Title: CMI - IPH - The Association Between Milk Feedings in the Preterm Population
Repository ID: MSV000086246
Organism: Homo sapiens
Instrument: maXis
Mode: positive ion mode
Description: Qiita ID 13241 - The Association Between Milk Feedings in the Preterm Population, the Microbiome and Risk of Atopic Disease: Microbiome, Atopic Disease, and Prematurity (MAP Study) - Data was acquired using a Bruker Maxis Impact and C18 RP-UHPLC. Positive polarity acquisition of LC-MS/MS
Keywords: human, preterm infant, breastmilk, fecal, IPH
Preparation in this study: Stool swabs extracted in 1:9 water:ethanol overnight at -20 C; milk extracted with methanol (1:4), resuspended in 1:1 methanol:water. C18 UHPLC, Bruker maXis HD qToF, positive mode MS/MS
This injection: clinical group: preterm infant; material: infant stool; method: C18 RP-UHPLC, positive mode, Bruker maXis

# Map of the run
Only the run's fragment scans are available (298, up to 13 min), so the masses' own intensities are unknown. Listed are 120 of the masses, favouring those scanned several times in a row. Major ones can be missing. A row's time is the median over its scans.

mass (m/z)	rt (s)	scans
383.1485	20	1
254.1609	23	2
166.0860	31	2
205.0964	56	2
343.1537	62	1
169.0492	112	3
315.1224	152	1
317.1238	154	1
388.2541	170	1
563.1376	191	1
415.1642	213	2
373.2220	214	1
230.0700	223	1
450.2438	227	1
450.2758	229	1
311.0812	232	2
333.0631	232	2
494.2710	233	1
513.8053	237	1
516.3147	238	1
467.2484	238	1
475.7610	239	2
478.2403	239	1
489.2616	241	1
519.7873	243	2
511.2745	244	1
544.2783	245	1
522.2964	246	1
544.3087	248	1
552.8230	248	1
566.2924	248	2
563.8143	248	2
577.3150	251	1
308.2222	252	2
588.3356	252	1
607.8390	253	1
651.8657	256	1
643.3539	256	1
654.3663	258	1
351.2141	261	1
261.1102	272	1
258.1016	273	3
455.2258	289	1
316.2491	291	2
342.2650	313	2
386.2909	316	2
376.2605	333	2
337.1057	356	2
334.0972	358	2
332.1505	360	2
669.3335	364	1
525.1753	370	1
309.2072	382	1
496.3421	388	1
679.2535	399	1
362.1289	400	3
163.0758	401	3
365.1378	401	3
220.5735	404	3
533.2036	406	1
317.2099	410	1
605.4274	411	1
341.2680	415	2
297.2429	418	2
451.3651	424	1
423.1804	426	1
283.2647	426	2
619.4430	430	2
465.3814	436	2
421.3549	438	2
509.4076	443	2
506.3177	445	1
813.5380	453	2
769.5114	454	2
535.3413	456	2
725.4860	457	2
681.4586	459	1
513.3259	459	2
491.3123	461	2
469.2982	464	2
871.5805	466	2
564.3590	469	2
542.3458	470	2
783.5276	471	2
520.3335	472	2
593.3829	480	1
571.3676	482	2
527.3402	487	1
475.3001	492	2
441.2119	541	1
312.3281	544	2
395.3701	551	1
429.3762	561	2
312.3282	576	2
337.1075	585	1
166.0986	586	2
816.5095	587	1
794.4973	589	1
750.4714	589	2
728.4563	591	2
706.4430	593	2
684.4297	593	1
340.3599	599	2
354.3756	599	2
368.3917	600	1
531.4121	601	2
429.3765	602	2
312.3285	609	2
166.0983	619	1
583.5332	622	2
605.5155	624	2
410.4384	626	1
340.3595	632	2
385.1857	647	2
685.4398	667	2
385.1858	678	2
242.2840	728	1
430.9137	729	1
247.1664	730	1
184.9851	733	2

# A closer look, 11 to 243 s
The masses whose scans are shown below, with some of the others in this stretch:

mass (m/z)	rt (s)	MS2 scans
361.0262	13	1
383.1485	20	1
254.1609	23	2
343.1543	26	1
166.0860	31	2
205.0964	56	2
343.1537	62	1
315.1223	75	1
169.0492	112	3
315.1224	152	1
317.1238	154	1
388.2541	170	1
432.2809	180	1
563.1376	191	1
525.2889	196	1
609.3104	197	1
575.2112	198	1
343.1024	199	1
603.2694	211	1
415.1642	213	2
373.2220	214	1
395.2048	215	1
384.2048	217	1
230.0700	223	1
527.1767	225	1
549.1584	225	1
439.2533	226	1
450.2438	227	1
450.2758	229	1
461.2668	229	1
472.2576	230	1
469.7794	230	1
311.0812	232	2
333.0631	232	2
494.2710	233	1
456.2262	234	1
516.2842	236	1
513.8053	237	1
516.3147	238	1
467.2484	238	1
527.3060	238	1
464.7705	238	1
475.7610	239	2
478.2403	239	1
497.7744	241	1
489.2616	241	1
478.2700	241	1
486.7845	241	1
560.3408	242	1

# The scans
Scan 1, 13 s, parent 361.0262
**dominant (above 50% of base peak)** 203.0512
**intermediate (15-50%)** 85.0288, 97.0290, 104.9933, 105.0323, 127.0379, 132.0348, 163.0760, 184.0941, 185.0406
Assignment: Low-mass fragments fit 97.0290 C5H5O2+, 85.0288 C4H5O2+.

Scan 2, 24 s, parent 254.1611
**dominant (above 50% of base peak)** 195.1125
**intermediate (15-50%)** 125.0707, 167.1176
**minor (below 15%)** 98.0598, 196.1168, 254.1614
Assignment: [M+H]+ of C11H19N5O2; a weak lead is Verpacamide A, NC(N)=NCCCC1NC(=O)C2CCCN2C1=O or something close to it. Class: Carboxylic acids and derivatives.
Peak formulas, by exact mass: m/z 98.0598 C5H8NO+ | m/z 125.0707 C6H9N2O+ | m/z 167.1176 C9H15N2O+ loss of C2H5N3O | m/z 195.1125 C10H15N2O2+ loss of CH5N3 | m/z 254.1614 precursor

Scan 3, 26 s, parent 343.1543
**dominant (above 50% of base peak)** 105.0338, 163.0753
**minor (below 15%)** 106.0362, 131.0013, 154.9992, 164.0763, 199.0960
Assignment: Likely Di(propylene glycol) dibenzoate, CC(COCC(C)OC(=O)c1ccccc1)OC(=O)c1ccccc1 or a close isomer (C20H22O5, [M+H]+). Class: Benzene and substituted derivatives.
Ranked candidates for C20H22O5 [M+H]+: Di(propylene glycol) dibenzoate, CC(COCC(C)OC(=O)c1ccccc1)OC(=O)c1ccccc1: 0.41 | 2-(2-benzoyloxypropoxy)propyl benzoate, CC(COC(=O)c1ccccc1)OCC(C)OC(=O)c1ccccc1: 0.11 | 3-(3-benzoyloxypropoxy)propyl benzoate, O=C(OCCCOCCCOC(=O)c1ccccc1)c1ccccc1: 0.10 | 2-(1-benzoyloxypropan-2-yloxy)propyl benzoate, CC(COC(=O)c1ccccc1)OC(C)COC(=O)c1ccccc1: 0.09 | something else: 0.29
Peak formulas, by exact mass: m/z 105.0338 C7H5O+ | m/z 163.0753 C10H11O2+ | m/z 199.0960 C10H15O4+

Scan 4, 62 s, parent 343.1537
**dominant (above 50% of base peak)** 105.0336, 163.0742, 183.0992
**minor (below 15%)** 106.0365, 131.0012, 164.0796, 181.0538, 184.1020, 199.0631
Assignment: [M+H]+ of C20H22O5; a weak lead is Di(propylene glycol) dibenzoate, CC(COCC(C)OC(=O)c1ccccc1)OC(=O)c1ccccc1 or something close to it. A better scan would help confirm this.
Ranked candidates for C20H22O5 [M+H]+: Di(propylene glycol) dibenzoate, CC(COCC(C)OC(=O)c1ccccc1)OC(=O)c1ccccc1: 0.23 | 2-(2-benzoyloxypropoxy)propyl benzoate, CC(COC(=O)c1ccccc1)OCC(C)OC(=O)c1ccccc1: 0.14 | 3-(3-benzoyloxypropoxy)propyl benzoate, O=C(OCCCOCCCOC(=O)c1ccccc1)c1ccccc1: 0.07 | 3-(2-benzoyloxypropoxy)propyl benzoate, CC(COCCCOC(=O)c1ccccc1)OC(=O)c1ccccc1: 0.03 | something else: 0.53
Peak formulas, by exact mass: m/z 105.0336 C7H5O+ | m/z 163.0742 C10H11O2+

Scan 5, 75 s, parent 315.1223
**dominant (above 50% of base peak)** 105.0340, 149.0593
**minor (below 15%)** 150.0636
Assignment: Likely Diethylene glycol dibenzoate, O=C(OCCOCCOC(=O)c1ccccc1)c1ccccc1 or a close isomer (C18H18O5, [M+H]+).
Ranked candidates for C18H18O5 [M+H]+: Diethylene glycol dibenzoate, O=C(OCCOCCOC(=O)c1ccccc1)c1ccccc1: 0.42 | something else: 0.58
Peak formulas, by exact mass: m/z 105.0340 C7H5O+ | m/z 149.0593 C9H9O2+

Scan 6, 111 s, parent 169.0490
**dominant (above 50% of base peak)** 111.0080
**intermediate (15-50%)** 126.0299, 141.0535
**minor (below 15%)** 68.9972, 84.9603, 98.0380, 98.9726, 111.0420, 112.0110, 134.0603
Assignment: Formula candidates: C8H9O4+ 0.78. The first would be C8H8O4 as [M+H]+. Under C8H9O4+: fragments: 141.0535 C7H9O3+, 111.0080 C5H3O3+, 68.9972 C3HO2+. Precursor loses CO to 141.0535.

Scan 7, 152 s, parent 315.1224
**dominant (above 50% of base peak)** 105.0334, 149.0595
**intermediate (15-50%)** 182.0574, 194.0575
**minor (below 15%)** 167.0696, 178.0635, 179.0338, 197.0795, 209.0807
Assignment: Tentatively Diethylene glycol dibenzoate, O=C(OCCOCCOC(=O)c1ccccc1)c1ccccc1 (C18H18O5, [M+H]+).
Ranked candidates for C18H18O5 [M+H]+: Diethylene glycol dibenzoate, O=C(OCCOCCOC(=O)c1ccccc1)c1ccccc1: 0.55 | COc1cc(O)c(C=CC(=O)c2ccccc2)c(OC)c1OC: 0.09 | COc1cc(OC)c(OC)c(O)c1C=CC(=O)c1ccccc1: 0.03 | something else: 0.33
Peak formulas, by exact mass: m/z 105.0334 C7H5O+ | m/z 149.0595 C9H9O2+ | m/z 167.0696 C9H11O3+ | m/z 178.0635 C10H10O3+• | m/z 179.0338 C9H7O4+ | m/z 182.0574 C9H10O4+• | m/z 194.0575 C10H10O4+• | m/z 197.0795 C10H13O4+ | m/z 209.0807 C11H13O4+

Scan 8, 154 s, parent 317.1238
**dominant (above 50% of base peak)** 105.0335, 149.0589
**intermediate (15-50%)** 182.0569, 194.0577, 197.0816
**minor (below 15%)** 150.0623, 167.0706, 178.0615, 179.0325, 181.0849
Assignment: Formula candidates: C15H17N4O4+ 0.27.

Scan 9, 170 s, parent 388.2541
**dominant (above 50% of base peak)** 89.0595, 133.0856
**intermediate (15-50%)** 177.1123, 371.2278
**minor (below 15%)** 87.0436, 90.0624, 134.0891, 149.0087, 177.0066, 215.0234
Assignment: [M+NH4]+ of C16H34O9, probably Octaethylene glycol, OCCOCCOCCOCCOCCOCCOCCOCCO. Class: Organooxygen compounds.
Ranked candidates for C16H34O9 [M+NH4]+: Octaethylene glycol, OCCOCCOCCOCCOCCOCCOCCOCCO: 0.88 | something else: 0.12
Peak formulas, by exact mass: m/z 87.0436 C4H7O2+ | m/z 89.0595 C4H9O2+ (*CCOCCO) | m/z 133.0856 C6H13O3+ (*CCOCCOCCO) | m/z 149.0087 C4H5O6+ | m/z 177.1123 C8H17O4+ (*CCOCCOCCOCCO) | m/z 371.2278 C16H35O9+ loss of NH3

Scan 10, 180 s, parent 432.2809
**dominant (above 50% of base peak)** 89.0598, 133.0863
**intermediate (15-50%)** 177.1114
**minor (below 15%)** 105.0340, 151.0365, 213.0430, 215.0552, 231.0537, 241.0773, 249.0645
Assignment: [M+NH4]+ of C18H38O10, probably Nonaethylene glycol, OCCOCCOCCOCCOCCOCCOCCOCCOCCO. Class: Organooxygen compounds.
Ranked candidates for C18H38O10 [M+NH4]+: Nonaethylene glycol, OCCOCCOCCOCCOCCOCCOCCOCCOCCO: 0.83 | something else: 0.17
Peak formulas, by exact mass: m/z 89.0598 C4H9O2+ (*CCOCCO) | m/z 105.0340 C7H5O+ | m/z 133.0863 C6H13O3+ (*CCOCCOCCO) | m/z 177.1114 C8H17O4+ (*CCOCCOCCOCCO) | m/z 215.0552 C9H11O6+

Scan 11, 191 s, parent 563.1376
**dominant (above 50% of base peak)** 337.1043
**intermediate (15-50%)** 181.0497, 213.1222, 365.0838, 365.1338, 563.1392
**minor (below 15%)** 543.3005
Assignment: [M+Na]+ of C24H28O14; a weak lead is COc1cc(C(=O)OCC2OC(OC(=O)c3cc(OC)c(O)c(OC)c3)C(O)C(O)C2O)cc(OC)c1O or something close to it. Class: Tannins.
Ranked candidates for C24H28O14 [M+Na]+: COc1cc(C(=O)OCC2OC(OC(=O)c3cc(OC)c(O)c(OC)c3)C(O)C(O)C2O)cc(OC)c1O: 0.34 | COc1cc(C(=O)OCC2OC(Oc3c(OC)cc(C(=O)O)cc3OC)C(O)C(O)C2O)cc(OC)c1O: 0.31 | something else: 0.35
Peak formulas, by exact mass: m/z 181.0497 C9H9O4+ | m/z 337.1043 C18H18NaO5+ | m/z 365.0838 C15H18NaO9+ | m/z 365.1338 C20H22NaO5+ | m/z 563.1392 precursor

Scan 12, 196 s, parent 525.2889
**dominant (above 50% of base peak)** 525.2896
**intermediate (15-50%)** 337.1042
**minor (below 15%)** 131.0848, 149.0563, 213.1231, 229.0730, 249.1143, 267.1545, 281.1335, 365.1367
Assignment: Best ion formula, uncertain: C22H46NaO12+. Another ion of the same compound would help confirm this.

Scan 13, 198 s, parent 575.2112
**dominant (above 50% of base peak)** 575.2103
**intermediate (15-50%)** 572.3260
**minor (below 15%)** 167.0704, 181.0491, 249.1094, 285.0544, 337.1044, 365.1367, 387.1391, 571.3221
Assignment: Best ion formula, uncertain: C27H36NaO12+.
Peak formulas, by exact mass: m/z 167.0704 C9H11O3+ | m/z 181.0491 C9H9O4+ | m/z 249.1094 C12H18NaO4+ | m/z 337.1044 C18H18NaO5+ | m/z 365.1367 C20H22NaO5+ | m/z 387.1391 C19H24NaO7+ | m/z 575.2103 precursor

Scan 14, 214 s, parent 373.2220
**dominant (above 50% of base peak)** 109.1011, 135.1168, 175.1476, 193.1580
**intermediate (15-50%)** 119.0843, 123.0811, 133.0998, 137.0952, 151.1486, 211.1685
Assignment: Likely formula C19H32O7 ([M+H]+, ion C19H33O7+). Class: Fatty Acyls.
Ranked candidates for C19H32O7 [M+H]+: CC1=CC(=O)CC(C)(C)C1CCC(C)OC1OC(CO)C(O)C(O)C1O: 0.12 | something else: 0.88
Peak formulas, by exact mass: m/z 109.1011 C8H13+ | m/z 123.0811 C8H11O+ | m/z 135.1168 C10H15+ | m/z 137.0952 C9H13O+ | m/z 151.1486 C11H19+ | m/z 175.1476 C13H19+ | m/z 193.1580 C13H21O+ | m/z 211.1685 C13H23O2+

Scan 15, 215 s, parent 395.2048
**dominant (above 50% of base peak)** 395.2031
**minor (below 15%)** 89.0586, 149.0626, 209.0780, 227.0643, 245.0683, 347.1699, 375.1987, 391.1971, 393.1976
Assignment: Elutes with scan 14, and the two masses fit one molecule, C19H32O7, as [M+H]+ there and [M+Na]+ here. So this ion is probably C19H32NaO7+.

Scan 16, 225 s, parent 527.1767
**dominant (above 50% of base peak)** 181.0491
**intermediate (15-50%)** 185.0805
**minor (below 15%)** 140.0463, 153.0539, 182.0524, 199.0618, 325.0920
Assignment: [M+H]+ of C24H30O13; a weak lead is COc1cc(C(=O)OCC2OC(Oc3cc(OC)c(OC)c(OC)c3)C(O)C(O)C2O)cc(OC)c1O or something close to it. Class: Tannins.
Ranked candidates for C24H30O13 [M+H]+: COc1cc(C(=O)OCC2OC(Oc3cc(OC)c(OC)c(OC)c3)C(O)C(O)C2O)cc(OC)c1O: 0.12 | COc1cc(OC)c(OC2OC(COC(=O)c3cc(OC)c(O)c(OC)c3)C(O)C(O)C2O)c(OC)c1 (in silico): 0.04 | something else: 0.84
Peak formulas, by exact mass: m/z 153.0539 C8H9O3+ | m/z 181.0491 C9H9O4+ | m/z 185.0805 C9H13O4+ | m/z 325.0920 C15H17O8+

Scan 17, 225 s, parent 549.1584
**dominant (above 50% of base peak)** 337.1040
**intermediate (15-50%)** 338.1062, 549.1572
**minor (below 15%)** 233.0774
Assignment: Elutes with scan 16, and together they fit one molecule, C24H30O13, as [M+H]+ there and [M+Na]+ here. [M+Na]+ of C24H30O13; a weak lead is COc1cc(C(=O)OCC2OC(Oc3cc(OC)c(OC)c(OC)c3)C(O)C(O)C2O)cc(OC)c1O or something close to it. Class: Tannins. Another ion of the same compound would help confirm this.
Peak formulas, by exact mass: m/z 233.0774 C11H14NaO4+ | m/z 337.1040 C18H18NaO5+ | m/z 549.1572 precursor

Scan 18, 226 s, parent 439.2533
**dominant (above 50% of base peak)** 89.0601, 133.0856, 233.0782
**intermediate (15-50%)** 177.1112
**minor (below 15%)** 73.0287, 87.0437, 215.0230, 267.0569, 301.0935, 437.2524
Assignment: Low-mass fragments fit 89.0601 C4H9O2+, 87.0437 C4H7O2+, 73.0287 C3H5O2+.

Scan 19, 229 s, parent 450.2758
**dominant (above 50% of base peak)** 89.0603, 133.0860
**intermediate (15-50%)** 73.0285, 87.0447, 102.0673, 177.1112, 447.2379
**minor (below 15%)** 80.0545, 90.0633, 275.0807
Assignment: Low-mass fragments fit 89.0603 C4H9O2+, 87.0447 C4H7O2+, 73.0285 C3H5O2+.

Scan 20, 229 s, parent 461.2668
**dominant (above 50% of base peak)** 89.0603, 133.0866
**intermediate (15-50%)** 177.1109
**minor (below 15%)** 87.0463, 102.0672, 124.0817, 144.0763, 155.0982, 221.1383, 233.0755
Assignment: Low-mass fragments fit 144.0763 C5H10N3O2+, 133.0866 C6H13O3+, 89.0603 C4H9O2+.

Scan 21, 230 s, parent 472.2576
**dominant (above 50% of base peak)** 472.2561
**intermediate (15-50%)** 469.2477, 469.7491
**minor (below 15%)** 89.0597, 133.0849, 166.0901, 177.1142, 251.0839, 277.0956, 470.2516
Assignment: Low-mass fragments fit 89.0597 C4H9O2+.

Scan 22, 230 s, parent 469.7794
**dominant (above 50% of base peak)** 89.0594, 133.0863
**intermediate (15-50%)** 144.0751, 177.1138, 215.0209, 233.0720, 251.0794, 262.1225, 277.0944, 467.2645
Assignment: Low-mass fragments fit 133.0863 C6H13O3+, 89.0594 C4H9O2+.

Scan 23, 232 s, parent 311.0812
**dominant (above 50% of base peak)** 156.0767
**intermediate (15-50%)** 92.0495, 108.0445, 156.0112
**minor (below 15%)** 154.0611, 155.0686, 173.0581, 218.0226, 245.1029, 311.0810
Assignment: [M+H]+ of C12H14N4O4S, probably Sulfadimethoxine, COc1cc(NS(=O)(=O)c2ccc(N)cc2)nc(OC)n1. Class: Benzene and substituted derivatives.
Ranked candidates for C12H14N4O4S [M+H]+: Sulfadimethoxine, COc1cc(NS(=O)(=O)c2ccc(N)cc2)nc(OC)n1: 0.79 | sulphamoprine, COc1cc(OC)nc(NS(=O)(=O)c2ccc(N)cc2)n1: 0.09 | Sulfadoxine, COc1ncnc(NS(=O)(=O)c2ccc(N)cc2)c1OC: 0.05 | something else: 0.07
Peak formulas, by exact mass: m/z 92.0495 C6H6N+ (*c1ccc(N)cc1) | m/z 108.0445 C6H6NO+ | m/z 154.0611 C6H8N3O2+ (*Nc1cc(OC)nc(OC)n1) | m/z 156.0112 C6H6NO2S+ (*S(=O)(=O)c1ccc(N)cc1) | m/z 156.0767 C6H10N3O2+ (*Nc1cc(OC)nc(OC)n1) | m/z 218.0226 C6H8N3O4S+ (*S(=O)(=O)Nc1cc(OC)nc(OC)n1) | m/z 245.1029 C12H13N4O2+ loss of H2O2S | m/z 311.0810 precursor

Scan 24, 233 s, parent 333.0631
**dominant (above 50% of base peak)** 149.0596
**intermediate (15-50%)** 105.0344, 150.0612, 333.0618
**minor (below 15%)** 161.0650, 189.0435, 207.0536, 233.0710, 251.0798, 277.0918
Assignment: Elutes with scan 23, and the two masses fit one molecule, C12H14N4O4S, as [M+H]+ there and [M+Na]+ here. [M+Na]+ of C12H14N4O4S, probably Sulfadimethoxine, COc1cc(NS(=O)(=O)c2ccc(N)cc2)nc(OC)n1. Class: Benzene and substituted derivatives. Another ion of the same compound would help confirm this.
Peak formulas, by exact mass: m/z 105.0344 C7H5O+ | m/z 149.0596 C9H9O2+ | m/z 189.0435 C5H9N4O2S+ | m/z 333.0618 precursor

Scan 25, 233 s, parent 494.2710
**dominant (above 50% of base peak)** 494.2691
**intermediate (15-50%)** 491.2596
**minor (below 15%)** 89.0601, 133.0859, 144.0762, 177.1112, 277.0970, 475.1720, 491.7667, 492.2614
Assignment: Low-mass fragments fit 144.0762 C5H10N3O2+, 89.0601 C4H9O2+.

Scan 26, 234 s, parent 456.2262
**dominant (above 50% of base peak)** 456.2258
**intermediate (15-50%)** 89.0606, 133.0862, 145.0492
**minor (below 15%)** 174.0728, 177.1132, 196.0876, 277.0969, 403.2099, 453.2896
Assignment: Low-mass fragments fit 133.0862 C6H13O3+, 89.0606 C4H9O2+.

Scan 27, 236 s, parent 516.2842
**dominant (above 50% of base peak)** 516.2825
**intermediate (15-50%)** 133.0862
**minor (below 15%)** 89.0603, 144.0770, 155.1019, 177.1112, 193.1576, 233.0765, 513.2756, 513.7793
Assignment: Low-mass fragments fit 133.0862 C6H13O3+, 89.0603 C4H9O2+.

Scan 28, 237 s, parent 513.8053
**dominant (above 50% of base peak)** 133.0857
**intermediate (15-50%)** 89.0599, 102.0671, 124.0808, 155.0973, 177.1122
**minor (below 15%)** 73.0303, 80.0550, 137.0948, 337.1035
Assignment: Low-mass fragments fit 89.0599 C4H9O2+.

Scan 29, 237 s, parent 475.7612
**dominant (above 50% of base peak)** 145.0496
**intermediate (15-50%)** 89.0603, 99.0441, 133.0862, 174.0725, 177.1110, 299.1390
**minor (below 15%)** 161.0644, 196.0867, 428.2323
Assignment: Low-mass fragments fit 133.0862 C6H13O3+, 89.0603 C4H9O2+.

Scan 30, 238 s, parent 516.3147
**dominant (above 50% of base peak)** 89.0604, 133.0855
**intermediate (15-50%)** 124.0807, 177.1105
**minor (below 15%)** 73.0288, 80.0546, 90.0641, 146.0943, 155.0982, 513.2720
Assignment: Low-mass fragments fit 89.0604 C4H9O2+, 73.0288 C3H5O2+.

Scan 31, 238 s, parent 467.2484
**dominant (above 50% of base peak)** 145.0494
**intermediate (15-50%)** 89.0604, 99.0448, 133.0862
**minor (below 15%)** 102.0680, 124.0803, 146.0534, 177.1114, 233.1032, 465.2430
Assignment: Best ion formula, uncertain: C21H39O11+.
Ranked candidates for C21H38O11 [M+H]+: OCC1OC(OC2C(CO)OC(OCCCC3CCCCC3)C(O)C2O)C(O)C(O)C1O: 0.39 | something else: 0.61
Peak formulas, by exact mass: m/z 89.0604 C4H9O2+ | m/z 99.0448 C5H7O2+ | m/z 133.0862 C6H13O3+ | m/z 145.0494 C6H9O4+ | m/z 177.1114 C8H17O4+ | m/z 233.1032 C10H17O6+

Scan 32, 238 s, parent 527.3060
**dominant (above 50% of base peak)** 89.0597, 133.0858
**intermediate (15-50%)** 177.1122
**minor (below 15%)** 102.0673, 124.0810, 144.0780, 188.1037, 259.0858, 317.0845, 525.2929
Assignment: Low-mass fragments fit 89.0597 C4H9O2+.

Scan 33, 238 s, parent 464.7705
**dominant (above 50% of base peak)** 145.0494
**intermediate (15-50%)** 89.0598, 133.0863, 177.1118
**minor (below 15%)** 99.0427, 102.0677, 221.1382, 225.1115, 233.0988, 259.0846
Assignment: Low-mass fragments fit 133.0863 C6H13O3+, 89.0598 C4H9O2+.

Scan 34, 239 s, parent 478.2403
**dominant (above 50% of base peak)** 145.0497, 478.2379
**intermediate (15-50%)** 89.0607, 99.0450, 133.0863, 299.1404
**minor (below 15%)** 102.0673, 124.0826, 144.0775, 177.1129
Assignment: Low-mass fragments fit 133.0863 C6H13O3+, 99.0450 C5H7O2+, 89.0607 C4H9O2+.

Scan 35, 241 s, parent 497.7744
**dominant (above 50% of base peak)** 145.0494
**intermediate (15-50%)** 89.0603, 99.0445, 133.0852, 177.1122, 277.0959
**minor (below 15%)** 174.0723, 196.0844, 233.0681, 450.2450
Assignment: Low-mass fragments fit 99.0445 C5H7O2+, 89.0603 C4H9O2+.

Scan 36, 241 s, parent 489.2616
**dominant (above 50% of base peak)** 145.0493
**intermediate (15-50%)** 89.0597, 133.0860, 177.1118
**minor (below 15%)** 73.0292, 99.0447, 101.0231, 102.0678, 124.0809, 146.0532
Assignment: Low-mass fragments fit 99.0447 C5H7O2+, 89.0597 C4H9O2+, 73.0292 C3H5O2+.

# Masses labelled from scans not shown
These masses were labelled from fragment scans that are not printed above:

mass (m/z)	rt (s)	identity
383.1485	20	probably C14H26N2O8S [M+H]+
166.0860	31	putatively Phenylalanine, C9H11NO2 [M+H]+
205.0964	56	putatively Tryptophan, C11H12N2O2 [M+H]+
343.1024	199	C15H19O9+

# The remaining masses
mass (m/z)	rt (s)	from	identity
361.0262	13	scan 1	no label
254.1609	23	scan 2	tentatively Verpacamide A or an isomer, C11H19N5O2 [M+H]+
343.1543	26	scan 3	likely Di(propylene glycol) dibenzoate or an isomer, C20H22O5 [M+H]+, usually a lab contaminant
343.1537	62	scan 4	tentatively Di(propylene glycol) dibenzoate or an isomer, C20H22O5 [M+H]+, usually a lab contaminant
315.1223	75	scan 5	likely Diethylene glycol dibenzoate or an isomer, C18H18O5 [M+H]+, usually a lab contaminant
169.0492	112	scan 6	no label
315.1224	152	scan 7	tentatively Diethylene glycol dibenzoate, C18H18O5 [M+H]+, usually a lab contaminant
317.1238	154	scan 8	no label
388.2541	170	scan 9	likely Octaethylene glycol, C16H34O9 [M+NH4]+, usually a lab contaminant
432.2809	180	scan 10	likely Nonaethylene glycol, C18H38O10 [M+NH4]+, usually a lab contaminant
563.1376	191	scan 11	tentatively COc1cc(C(=O)OCC2OC(OC(=O)c3cc(OC)c(O)c(OC)c3)C(O)C(O)C2O)cc(OC)c1O or an isomer, C24H28O14 [M+Na]+
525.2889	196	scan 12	tentatively C22H46NaO12+
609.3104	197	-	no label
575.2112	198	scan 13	tentatively C27H36NaO12+
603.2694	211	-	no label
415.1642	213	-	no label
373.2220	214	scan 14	probably C19H32O7 [M+H]+
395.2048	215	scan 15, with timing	probably [M+Na]+ of the molecule that gives 373.2220 (C19H32O7)
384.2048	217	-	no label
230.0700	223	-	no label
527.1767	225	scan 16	tentatively COc1cc(C(=O)OCC2OC(Oc3cc(OC)c(OC)c(OC)c3)C(O)C(O)C2O)cc(OC)c1O or an isomer, C24H30O13 [M+H]+
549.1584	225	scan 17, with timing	probably [M+Na]+ of the molecule that gives 527.1767 (C24H30O13)
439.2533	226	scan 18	no label
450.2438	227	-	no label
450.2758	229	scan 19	no label
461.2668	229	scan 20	no label
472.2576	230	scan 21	no label
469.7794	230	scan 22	no label
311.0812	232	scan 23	likely Sulfadimethoxine, C12H14N4O4S [M+H]+, often an added standard
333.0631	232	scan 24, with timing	probably [M+Na]+ of the molecule that gives 311.0812 (likely Sulfadimethoxine), often an added standard
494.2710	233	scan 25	no label
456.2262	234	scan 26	no label
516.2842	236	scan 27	no label
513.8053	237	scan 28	no label
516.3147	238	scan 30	no label
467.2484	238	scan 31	tentatively C21H39O11+, in a PEG-type series, so probably a contaminant
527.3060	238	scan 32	no label
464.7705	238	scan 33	no label
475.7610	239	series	probably an ethoxylated polymer, in a series with steps of C2H4O
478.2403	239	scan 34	no label
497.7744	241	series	probably an ethoxylated polymer, in a series with steps of C2H4O
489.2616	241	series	probably an ethoxylated polymer, in a series with steps of C2H4O
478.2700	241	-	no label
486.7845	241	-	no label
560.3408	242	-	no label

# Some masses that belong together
- At 214 s, 2 masses probably come from one molecule, C19H32O7: 373.2220 [M+H]+ and 395.2048 [M+Na]+.
- At 225 s, 2 masses probably come from one molecule, tentatively COc1cc(C(=O)OCC2OC(Oc3cc(OC)c(OC)c(OC)c3)C(O)C(O)C2O)cc(OC)c1O or an isomer (C24H30O13): 527.1767 [M+H]+ and 549.1584 [M+Na]+.
- At 232 s, 2 masses probably come from one molecule, likely Sulfadimethoxine (C12H14N4O4S), often an added standard: 311.0812 [M+H]+ and 333.0631 [M+Na]+.